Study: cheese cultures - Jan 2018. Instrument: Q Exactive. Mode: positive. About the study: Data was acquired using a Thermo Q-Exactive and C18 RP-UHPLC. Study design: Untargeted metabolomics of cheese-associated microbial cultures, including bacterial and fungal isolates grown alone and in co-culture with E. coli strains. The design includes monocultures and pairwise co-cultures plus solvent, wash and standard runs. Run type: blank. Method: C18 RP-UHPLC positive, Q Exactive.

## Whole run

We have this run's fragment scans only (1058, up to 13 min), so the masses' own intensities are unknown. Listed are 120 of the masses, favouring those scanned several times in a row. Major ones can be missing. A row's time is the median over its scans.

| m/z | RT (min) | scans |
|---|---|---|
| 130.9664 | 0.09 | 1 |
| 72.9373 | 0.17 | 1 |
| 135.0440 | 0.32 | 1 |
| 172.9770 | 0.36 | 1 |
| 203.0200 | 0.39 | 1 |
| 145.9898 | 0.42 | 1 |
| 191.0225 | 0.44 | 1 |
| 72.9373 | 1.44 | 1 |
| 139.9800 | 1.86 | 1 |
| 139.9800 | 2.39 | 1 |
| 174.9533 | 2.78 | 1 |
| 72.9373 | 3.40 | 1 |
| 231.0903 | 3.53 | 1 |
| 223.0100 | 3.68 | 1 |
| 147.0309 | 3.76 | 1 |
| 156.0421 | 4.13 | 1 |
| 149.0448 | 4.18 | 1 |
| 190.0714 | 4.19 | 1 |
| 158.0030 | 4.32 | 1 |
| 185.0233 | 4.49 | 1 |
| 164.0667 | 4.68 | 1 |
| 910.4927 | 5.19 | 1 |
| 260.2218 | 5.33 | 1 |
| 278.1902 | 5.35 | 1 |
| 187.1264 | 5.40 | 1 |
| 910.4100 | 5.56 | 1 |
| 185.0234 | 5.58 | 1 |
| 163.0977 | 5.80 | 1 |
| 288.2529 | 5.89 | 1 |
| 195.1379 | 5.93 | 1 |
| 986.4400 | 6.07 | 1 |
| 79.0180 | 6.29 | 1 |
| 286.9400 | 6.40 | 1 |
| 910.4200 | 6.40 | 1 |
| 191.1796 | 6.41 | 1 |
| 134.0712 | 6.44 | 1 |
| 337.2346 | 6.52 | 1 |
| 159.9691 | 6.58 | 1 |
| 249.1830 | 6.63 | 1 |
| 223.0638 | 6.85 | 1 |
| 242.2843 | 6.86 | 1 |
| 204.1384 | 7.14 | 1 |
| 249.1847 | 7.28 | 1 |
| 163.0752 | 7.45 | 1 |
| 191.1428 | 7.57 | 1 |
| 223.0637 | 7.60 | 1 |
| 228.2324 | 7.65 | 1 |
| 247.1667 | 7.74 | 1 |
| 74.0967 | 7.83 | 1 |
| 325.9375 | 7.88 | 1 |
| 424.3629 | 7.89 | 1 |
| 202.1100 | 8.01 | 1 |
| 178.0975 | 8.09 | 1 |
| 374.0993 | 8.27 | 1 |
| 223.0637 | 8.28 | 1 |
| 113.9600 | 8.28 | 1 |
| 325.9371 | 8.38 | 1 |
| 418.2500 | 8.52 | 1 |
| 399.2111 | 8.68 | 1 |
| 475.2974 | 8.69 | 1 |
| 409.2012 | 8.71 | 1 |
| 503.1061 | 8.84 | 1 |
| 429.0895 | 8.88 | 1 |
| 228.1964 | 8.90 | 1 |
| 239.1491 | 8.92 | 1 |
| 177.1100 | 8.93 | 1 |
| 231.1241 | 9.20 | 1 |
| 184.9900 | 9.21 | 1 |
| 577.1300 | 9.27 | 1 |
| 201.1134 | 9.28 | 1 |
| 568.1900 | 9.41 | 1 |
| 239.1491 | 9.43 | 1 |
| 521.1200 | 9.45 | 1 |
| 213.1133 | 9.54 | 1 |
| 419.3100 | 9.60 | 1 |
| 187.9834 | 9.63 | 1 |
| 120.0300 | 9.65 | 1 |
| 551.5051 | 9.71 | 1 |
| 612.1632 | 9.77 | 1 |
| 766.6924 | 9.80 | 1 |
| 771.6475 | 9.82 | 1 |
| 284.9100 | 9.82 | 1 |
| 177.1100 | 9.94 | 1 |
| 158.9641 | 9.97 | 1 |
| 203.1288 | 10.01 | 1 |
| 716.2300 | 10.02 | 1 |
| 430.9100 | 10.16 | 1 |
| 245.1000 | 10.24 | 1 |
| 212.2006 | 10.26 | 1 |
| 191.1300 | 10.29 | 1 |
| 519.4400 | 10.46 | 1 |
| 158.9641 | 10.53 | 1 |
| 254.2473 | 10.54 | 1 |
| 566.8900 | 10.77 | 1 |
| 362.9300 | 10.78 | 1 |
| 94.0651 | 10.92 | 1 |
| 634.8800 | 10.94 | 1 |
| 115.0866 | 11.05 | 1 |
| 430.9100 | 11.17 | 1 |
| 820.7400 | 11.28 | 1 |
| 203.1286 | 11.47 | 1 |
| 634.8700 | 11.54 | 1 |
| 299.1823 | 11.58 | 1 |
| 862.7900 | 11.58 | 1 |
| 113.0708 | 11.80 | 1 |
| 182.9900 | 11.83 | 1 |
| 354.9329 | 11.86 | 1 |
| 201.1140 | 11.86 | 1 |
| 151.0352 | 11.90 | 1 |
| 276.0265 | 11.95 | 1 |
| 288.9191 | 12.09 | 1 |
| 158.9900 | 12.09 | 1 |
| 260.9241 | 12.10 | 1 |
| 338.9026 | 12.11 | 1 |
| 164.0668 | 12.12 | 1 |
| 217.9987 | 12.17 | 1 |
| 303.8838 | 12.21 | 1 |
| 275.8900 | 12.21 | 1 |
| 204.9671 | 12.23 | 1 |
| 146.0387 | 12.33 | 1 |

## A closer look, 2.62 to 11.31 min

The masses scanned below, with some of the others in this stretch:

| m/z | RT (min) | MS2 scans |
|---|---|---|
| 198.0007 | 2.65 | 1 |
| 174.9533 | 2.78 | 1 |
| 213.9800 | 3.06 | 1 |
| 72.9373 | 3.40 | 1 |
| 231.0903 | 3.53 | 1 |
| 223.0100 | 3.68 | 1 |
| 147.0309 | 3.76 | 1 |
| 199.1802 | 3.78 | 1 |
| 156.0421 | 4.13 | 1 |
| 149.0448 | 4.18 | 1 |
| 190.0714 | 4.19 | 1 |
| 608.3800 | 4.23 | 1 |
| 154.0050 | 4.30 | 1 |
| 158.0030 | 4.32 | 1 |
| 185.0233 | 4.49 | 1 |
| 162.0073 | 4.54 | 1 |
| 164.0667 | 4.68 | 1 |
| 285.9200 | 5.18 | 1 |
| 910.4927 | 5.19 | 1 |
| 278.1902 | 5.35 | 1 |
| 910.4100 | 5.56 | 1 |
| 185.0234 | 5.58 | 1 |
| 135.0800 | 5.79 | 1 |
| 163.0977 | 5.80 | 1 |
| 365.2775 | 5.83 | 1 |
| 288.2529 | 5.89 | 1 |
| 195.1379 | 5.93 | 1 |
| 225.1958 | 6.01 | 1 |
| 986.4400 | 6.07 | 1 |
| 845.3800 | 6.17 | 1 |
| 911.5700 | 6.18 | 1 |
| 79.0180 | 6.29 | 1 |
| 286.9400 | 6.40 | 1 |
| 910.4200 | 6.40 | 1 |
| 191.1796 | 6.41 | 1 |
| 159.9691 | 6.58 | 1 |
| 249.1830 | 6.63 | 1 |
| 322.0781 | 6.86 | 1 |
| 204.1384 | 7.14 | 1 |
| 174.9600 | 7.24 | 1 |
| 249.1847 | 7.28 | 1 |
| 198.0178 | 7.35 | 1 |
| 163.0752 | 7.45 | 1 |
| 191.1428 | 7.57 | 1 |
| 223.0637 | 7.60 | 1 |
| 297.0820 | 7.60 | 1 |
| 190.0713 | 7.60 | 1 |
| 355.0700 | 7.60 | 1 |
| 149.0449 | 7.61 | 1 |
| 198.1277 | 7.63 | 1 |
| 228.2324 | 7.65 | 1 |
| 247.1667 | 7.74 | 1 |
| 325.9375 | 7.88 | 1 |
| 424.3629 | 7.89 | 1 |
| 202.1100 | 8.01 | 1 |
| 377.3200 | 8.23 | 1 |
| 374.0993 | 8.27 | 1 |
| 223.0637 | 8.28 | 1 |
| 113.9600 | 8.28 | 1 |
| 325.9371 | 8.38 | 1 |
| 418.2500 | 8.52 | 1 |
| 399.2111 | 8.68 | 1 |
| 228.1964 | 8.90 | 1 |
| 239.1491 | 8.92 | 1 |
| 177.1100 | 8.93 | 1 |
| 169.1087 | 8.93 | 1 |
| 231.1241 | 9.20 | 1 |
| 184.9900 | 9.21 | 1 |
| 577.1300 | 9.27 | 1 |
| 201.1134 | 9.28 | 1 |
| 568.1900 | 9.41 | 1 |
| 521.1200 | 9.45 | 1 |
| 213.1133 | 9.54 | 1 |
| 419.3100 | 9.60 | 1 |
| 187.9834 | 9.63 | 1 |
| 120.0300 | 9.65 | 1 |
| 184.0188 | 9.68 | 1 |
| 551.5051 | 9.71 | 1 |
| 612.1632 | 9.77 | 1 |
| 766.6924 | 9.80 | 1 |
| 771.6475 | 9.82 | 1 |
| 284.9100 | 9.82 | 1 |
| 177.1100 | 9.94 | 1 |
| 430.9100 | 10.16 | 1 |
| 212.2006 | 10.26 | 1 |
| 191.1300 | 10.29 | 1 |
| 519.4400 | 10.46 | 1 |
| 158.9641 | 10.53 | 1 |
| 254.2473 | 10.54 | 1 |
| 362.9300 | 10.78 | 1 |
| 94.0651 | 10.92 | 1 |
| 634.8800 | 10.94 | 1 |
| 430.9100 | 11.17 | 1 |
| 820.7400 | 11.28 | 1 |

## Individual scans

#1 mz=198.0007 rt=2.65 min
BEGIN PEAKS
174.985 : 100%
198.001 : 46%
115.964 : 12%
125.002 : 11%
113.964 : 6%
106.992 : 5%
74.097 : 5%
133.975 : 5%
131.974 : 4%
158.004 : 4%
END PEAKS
Reads as inorganic or metal-containing ion. Estimated probability 0.80.

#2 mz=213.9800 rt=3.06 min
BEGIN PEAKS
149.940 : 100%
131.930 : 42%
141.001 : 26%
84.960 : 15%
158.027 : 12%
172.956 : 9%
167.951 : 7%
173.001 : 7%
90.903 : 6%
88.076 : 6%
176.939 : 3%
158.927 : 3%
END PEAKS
Reads as inorganic or metal-containing ion. Estimated probability 0.80.

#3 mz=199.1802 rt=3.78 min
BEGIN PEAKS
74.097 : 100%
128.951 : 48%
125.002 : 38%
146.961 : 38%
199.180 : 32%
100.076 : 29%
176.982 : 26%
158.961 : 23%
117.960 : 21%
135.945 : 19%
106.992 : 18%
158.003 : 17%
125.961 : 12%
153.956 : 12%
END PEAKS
C11H23N2O+; most likely C11H22N2O as [M+H]+. No structure assigned. Much of the strong signal is not assigned to this ion.

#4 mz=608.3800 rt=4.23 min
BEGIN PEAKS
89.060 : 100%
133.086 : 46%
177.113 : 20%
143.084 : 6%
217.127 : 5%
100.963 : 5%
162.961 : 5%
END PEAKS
Fragments with one fitting formula: 133.086 C6H13O3+, 89.060 C4H9O2+. Commonly read as 133.086 (polyethylene glycol unit), 89.060 (polyethylene glycol unit), though other structures fit.

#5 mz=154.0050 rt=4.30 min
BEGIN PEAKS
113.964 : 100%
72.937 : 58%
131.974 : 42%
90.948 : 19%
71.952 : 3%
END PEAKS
Reads as inorganic or metal-containing ion. Estimated probability 0.80.

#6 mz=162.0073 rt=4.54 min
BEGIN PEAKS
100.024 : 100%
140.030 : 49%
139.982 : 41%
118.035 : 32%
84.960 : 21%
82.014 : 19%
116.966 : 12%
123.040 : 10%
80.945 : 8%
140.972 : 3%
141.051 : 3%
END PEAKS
Reads as inorganic or metal-containing ion. A better scan would help confirm this. Estimated probability 0.78.

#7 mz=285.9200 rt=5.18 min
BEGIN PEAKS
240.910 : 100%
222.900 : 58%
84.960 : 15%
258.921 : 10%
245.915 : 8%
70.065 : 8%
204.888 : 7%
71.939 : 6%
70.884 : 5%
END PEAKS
Reads as inorganic or metal-containing ion. Estimated probability 0.65.

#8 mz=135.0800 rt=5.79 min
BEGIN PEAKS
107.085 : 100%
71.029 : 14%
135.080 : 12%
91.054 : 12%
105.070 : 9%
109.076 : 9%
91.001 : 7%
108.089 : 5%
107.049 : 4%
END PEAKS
C9H11O+; most likely C9H10O as [M+H]+. No structure assigned. Estimated probability 0.86. Class: Benzene and substituted derivatives.
Fragment ions: 91.054 = C7H7+; 105.070 = C8H9+; 107.049 = C7H7O+; 107.085 = C8H11+; 135.080 = C9H11O+ precursor
Ranked candidates for C9H10O [M+H]+: 0.15 3,4-Dimethylbenzaldehyde, Cc1ccc(C=O)cc1C; 0.07 2,4-Dimethylbenzaldehyde, Cc1ccc(C=O)c(C)c1; 0.04 3,5-Dimethylbenzaldehyde, Cc1cc(C)cc(C=O)c1; 0.74 none of these

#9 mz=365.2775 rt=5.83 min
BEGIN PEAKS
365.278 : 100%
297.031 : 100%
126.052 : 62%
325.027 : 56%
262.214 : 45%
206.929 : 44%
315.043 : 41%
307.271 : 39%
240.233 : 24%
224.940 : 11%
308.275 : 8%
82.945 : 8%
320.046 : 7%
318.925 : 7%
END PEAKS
Ion formula probably C19H38N2NaO3+.

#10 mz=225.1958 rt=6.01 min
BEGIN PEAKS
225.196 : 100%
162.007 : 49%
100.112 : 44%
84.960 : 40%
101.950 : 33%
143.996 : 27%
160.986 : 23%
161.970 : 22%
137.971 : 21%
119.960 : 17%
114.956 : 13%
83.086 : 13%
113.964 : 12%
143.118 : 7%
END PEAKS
Composition C13H25N2O+; not identified further. Much of the strong signal is not assigned to this ion.

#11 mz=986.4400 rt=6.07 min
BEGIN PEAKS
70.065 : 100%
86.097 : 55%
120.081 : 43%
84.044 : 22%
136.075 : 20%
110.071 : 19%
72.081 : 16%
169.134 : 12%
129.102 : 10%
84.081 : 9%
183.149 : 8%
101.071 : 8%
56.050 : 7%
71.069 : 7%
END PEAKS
Fragments with one fitting formula: 169.134 C9H17N2O+, 129.102 C6H13N2O+, 120.081 C8H10N+, 101.071 C4H9N2O+, 86.097 C5H12N+, 84.081 C5H10N+, 84.044 C4H6NO+, 72.081 C4H10N+, 70.065 C4H8N+, 56.050 C3H6N+. Commonly read as 120.081 (phenylalanine immonium), 86.097 (leucine or isoleucine immonium), 84.044 (glutamate or glutamine fragment), though other structures fit.

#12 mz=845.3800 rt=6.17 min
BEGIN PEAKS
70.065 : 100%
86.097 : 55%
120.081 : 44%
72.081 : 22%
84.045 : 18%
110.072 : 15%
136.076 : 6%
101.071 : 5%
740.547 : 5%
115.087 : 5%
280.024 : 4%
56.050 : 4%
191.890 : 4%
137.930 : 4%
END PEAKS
Fragments with one fitting formula: 136.076 C8H10NO+, 120.081 C8H10N+, 86.097 C5H12N+, 84.045 C4H6NO+, 72.081 C4H10N+, 70.065 C4H8N+. Commonly read as 120.081 (phenylalanine immonium), 86.097 (leucine or isoleucine immonium), 84.045 (glutamate or glutamine fragment), though other structures fit.

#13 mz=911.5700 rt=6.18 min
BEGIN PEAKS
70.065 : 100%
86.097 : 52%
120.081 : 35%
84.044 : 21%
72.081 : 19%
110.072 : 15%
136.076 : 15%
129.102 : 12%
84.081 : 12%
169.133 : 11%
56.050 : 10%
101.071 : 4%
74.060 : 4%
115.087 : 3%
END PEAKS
Fragments with one fitting formula: 169.133 C9H17N2O+, 136.076 C8H10NO+, 129.102 C6H13N2O+, 120.081 C8H10N+, 86.097 C5H12N+, 84.081 C5H10N+, 84.044 C4H6NO+, 72.081 C4H10N+, 70.065 C4H8N+, 56.050 C3H6N+. Commonly read as 120.081 (phenylalanine immonium), 86.097 (leucine or isoleucine immonium), 84.044 (glutamate or glutamine fragment), though other structures fit.

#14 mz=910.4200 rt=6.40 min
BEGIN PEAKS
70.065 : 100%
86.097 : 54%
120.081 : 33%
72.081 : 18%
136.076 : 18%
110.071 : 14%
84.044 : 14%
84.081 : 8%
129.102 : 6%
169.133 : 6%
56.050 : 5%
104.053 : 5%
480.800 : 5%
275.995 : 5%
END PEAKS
Fragments with one fitting formula: 136.076 C8H10NO+, 129.102 C6H13N2O+, 120.081 C8H10N+, 110.071 C5H8N3+, 86.097 C5H12N+, 84.081 C5H10N+, 84.044 C4H6NO+, 72.081 C4H10N+, 70.065 C4H8N+, 56.050 C3H6N+. Commonly read as 136.076 (tyrosine immonium), 120.081 (phenylalanine immonium), 86.097 (leucine or isoleucine immonium), though other structures fit.

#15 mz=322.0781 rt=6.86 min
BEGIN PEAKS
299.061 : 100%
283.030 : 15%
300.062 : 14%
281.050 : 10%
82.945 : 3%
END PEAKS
Reads as siloxane background ion. Estimated probability 0.95.

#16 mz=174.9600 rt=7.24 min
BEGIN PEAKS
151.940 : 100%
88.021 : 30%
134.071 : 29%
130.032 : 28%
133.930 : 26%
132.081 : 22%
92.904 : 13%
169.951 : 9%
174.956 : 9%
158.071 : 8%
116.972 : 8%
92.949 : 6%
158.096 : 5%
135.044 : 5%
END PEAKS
Not annotated.

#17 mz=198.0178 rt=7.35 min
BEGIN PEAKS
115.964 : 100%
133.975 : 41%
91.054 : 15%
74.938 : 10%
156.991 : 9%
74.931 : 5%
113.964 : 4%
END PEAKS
Reads as inorganic or metal-containing ion. Estimated probability 0.80.

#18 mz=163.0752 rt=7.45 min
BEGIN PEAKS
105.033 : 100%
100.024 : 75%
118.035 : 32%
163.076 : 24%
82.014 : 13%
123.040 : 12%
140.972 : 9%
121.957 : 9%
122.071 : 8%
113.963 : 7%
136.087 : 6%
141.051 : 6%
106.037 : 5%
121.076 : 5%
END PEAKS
Composition C10H11O2+; not identified further.

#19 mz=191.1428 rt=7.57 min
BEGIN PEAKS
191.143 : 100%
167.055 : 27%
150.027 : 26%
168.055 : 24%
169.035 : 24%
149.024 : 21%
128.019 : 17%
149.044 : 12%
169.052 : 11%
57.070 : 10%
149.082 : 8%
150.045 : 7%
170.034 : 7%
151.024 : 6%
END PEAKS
Ion formula probably C13H19O+. May be an in-source fragment. Much of the strong signal is not assigned to this ion.

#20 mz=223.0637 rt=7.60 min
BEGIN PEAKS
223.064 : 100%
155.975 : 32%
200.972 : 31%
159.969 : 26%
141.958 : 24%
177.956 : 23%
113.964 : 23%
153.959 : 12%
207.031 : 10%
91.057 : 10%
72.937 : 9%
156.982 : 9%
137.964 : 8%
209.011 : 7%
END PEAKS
Reads as inorganic or metal-containing ion. Estimated probability 0.80.

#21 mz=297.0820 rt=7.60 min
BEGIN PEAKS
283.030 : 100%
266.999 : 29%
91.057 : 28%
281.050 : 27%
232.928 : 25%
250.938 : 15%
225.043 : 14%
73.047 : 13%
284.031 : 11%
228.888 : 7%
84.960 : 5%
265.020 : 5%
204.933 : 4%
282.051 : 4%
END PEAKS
Reads as metal adduct ion. Estimated probability 0.72.

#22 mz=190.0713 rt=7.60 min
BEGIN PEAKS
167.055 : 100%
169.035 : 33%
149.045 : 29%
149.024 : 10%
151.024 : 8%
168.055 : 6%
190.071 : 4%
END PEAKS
Reads as siloxane background ion. Estimated probability 0.95.

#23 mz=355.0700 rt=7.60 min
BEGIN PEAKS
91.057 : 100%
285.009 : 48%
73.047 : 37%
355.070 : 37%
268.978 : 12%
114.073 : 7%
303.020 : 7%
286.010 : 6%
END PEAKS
Reads as siloxane background ion. Estimated probability 0.95.

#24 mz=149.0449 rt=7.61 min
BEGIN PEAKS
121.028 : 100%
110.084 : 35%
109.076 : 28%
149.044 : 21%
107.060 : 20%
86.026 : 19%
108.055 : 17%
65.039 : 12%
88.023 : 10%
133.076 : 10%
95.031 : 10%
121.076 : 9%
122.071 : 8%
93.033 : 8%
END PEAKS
Unknown.

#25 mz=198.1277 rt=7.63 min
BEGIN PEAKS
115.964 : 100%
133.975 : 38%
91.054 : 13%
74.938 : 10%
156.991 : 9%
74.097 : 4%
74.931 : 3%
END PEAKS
Composition C14H16N+; not identified further. Much of the strong signal is not assigned to this ion.

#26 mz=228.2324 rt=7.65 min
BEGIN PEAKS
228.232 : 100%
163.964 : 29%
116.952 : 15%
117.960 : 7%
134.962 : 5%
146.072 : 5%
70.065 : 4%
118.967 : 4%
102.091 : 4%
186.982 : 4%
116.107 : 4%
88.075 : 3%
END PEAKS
Reads as inorganic or metal-containing ion. Estimated probability 0.80.

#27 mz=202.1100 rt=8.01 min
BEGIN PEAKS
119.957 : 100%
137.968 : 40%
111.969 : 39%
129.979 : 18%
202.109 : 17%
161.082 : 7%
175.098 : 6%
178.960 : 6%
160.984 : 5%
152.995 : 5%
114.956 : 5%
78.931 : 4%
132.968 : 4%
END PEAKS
Ion formula probably C10H12N5+. This spectrum alone may not be enough to confirm it. Much of the strong signal is not assigned to this ion.

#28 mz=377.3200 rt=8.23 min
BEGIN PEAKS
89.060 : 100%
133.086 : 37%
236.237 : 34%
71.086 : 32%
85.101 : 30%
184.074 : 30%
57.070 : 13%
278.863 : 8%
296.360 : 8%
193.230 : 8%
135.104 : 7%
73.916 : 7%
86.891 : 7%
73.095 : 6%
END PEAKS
Fragments with one fitting formula: 133.086 C6H13O3+, 89.060 C4H9O2+, 85.101 C6H13+, 71.086 C5H11+, 57.070 C4H9+. Commonly read as 133.086 (polyethylene glycol unit), 89.060 (polyethylene glycol unit), though other structures fit.

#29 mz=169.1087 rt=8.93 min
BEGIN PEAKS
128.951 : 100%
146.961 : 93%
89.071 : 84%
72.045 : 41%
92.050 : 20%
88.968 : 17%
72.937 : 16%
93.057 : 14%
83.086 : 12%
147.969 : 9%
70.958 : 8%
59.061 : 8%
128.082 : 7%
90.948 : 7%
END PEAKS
Ion formula probably C7H13N4O+. This spectrum alone may not be enough to confirm it. Much of the strong signal is not assigned to this ion.

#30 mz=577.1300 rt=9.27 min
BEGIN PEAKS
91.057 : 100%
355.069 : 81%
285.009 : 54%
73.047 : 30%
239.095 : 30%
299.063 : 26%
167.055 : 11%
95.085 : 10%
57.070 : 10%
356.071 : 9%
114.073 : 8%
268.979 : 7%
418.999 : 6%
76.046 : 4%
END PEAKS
Reads as siloxane background ion. Estimated probability 0.95.

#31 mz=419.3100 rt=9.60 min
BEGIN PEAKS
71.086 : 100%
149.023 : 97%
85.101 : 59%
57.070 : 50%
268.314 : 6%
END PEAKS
Fragments with one fitting formula: 85.101 C6H13+, 71.086 C5H11+, 57.070 C4H9+.

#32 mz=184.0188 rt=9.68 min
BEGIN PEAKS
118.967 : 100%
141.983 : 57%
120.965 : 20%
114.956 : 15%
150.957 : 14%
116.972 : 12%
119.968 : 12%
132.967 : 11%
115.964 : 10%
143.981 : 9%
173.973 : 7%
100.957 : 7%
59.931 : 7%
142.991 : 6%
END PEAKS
Reads as inorganic or metal-containing ion. Estimated probability 0.80.

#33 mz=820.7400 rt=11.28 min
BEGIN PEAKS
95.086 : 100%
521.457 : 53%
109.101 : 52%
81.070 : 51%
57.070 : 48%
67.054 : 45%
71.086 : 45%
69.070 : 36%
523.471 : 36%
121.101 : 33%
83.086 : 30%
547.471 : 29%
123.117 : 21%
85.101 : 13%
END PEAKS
C51H98NO6+; most likely C51H94O6 as [M+NH4]+. No structure assigned. Estimated probability 0.95. Class: Glycerolipids.
Fragment ions: 57.070 = C4H9+; 67.054 = C5H7+; 69.070 = C5H9+; 71.086 = C5H11+; 81.070 = C6H9+; 83.086 = C6H11+; 85.101 = C6H13+; 95.086 = C7H11+; 109.101 = C8H13+; 121.101 = C9H13+; 123.117 = C9H15+; 521.457 = C33H61O4+; 523.471 = C33H63O4+; 547.471 = C35H63O4+

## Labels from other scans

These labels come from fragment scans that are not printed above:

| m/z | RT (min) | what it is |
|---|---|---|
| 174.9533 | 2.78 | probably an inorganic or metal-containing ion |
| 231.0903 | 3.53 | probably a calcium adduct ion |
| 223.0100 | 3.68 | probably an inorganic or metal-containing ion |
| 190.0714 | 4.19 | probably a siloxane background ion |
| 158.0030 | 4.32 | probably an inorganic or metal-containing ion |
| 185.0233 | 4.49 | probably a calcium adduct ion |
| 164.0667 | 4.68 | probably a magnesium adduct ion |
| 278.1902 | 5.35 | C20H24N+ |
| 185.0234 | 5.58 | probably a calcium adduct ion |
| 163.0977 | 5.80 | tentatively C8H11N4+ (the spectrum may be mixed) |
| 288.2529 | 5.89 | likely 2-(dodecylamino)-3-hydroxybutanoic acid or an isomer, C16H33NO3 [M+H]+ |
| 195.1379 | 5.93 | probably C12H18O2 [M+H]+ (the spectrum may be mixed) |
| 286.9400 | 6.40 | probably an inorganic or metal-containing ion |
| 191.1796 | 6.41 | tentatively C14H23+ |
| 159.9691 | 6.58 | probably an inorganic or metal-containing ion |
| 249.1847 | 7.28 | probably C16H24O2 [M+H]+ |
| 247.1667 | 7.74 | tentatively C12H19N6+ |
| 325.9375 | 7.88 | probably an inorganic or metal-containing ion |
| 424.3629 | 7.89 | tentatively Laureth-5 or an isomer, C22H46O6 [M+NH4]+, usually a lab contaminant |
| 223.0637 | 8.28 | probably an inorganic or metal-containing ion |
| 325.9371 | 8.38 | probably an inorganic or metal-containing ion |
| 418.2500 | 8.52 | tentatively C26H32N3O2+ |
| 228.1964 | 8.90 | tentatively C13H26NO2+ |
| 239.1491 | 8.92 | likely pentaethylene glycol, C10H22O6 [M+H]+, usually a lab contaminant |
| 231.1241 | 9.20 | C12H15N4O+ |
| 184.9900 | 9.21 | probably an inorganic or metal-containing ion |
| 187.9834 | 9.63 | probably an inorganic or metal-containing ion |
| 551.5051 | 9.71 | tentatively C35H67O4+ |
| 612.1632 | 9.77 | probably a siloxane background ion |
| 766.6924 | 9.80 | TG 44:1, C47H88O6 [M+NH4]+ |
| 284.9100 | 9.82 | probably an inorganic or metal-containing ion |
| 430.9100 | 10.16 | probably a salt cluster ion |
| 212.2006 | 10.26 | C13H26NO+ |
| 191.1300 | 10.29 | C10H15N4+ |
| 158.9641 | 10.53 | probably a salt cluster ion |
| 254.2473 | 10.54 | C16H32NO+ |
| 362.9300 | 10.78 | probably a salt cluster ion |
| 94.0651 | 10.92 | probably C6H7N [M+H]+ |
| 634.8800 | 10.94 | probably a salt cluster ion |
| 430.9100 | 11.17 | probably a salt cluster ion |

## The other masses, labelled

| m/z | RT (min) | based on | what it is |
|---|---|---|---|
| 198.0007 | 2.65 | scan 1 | probably an inorganic or metal-containing ion |
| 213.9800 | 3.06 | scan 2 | probably an inorganic or metal-containing ion |
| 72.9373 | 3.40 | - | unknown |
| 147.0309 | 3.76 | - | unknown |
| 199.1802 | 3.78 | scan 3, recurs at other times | probably C11H22N2O [M+H]+ (the spectrum may be mixed) (perhaps background, or a peak's tail) |
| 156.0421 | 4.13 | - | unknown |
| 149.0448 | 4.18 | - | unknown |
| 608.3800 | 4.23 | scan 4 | unknown |
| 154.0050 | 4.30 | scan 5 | probably an inorganic or metal-containing ion |
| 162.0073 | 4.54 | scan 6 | probably an inorganic or metal-containing ion |
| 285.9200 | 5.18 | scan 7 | probably an inorganic or metal-containing ion |
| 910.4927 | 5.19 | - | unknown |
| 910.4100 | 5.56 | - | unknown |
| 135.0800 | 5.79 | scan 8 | probably C9H10O [M+H]+ |
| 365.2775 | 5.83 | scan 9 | tentatively C19H38N2NaO3+ |
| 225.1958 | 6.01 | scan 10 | probably C13H25N2O+ (the spectrum may be mixed) |
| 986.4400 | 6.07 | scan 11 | unknown |
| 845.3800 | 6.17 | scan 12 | unknown |
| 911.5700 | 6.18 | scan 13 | unknown |
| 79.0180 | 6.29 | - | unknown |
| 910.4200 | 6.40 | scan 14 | unknown |
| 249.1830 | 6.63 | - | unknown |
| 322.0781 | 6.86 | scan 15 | probably a siloxane background ion |
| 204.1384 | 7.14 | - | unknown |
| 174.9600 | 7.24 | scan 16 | unknown |
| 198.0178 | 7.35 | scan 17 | probably an inorganic or metal-containing ion |
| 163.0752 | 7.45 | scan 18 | probably C10H11O2+ |
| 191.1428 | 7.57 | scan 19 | tentatively C13H19O+ (the spectrum may be mixed) |
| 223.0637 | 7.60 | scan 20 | probably an inorganic or metal-containing ion |
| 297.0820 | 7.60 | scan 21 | probably a metal adduct ion |
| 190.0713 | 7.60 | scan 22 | probably a siloxane background ion |
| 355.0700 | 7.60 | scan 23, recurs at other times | probably a siloxane background ion (perhaps background, or a peak's tail) |
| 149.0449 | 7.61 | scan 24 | unknown |
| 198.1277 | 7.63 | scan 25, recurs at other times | probably C14H16N+ (the spectrum may be mixed) (perhaps background, or a peak's tail) |
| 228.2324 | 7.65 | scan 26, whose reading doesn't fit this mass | unknown |
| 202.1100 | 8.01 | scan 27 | tentatively C10H12N5+ (the spectrum may be mixed) |
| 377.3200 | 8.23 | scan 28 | unknown |
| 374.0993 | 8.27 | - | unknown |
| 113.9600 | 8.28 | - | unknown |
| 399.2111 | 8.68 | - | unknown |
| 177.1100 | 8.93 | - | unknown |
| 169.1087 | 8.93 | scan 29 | tentatively C7H13N4O+ (the spectrum may be mixed) |
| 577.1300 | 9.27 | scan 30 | probably a siloxane background ion |
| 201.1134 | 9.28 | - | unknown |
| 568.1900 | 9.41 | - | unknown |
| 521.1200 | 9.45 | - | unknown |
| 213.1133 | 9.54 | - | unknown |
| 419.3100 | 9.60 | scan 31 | unknown |
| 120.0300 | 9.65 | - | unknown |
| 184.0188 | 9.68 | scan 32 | probably an inorganic or metal-containing ion |
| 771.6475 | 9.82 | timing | probably [M+Na]+ of the molecule that gives 766.6924 (TG 44:1) |
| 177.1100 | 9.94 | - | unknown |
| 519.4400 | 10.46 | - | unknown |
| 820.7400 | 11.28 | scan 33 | probably C51H94O6 [M+NH4]+ |

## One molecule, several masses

- At 9.80 min, 2 masses probably come from one molecule, TG 44:1 (C47H88O6): 766.6924 [M+NH4]+ and 771.6475 [M+Na]+.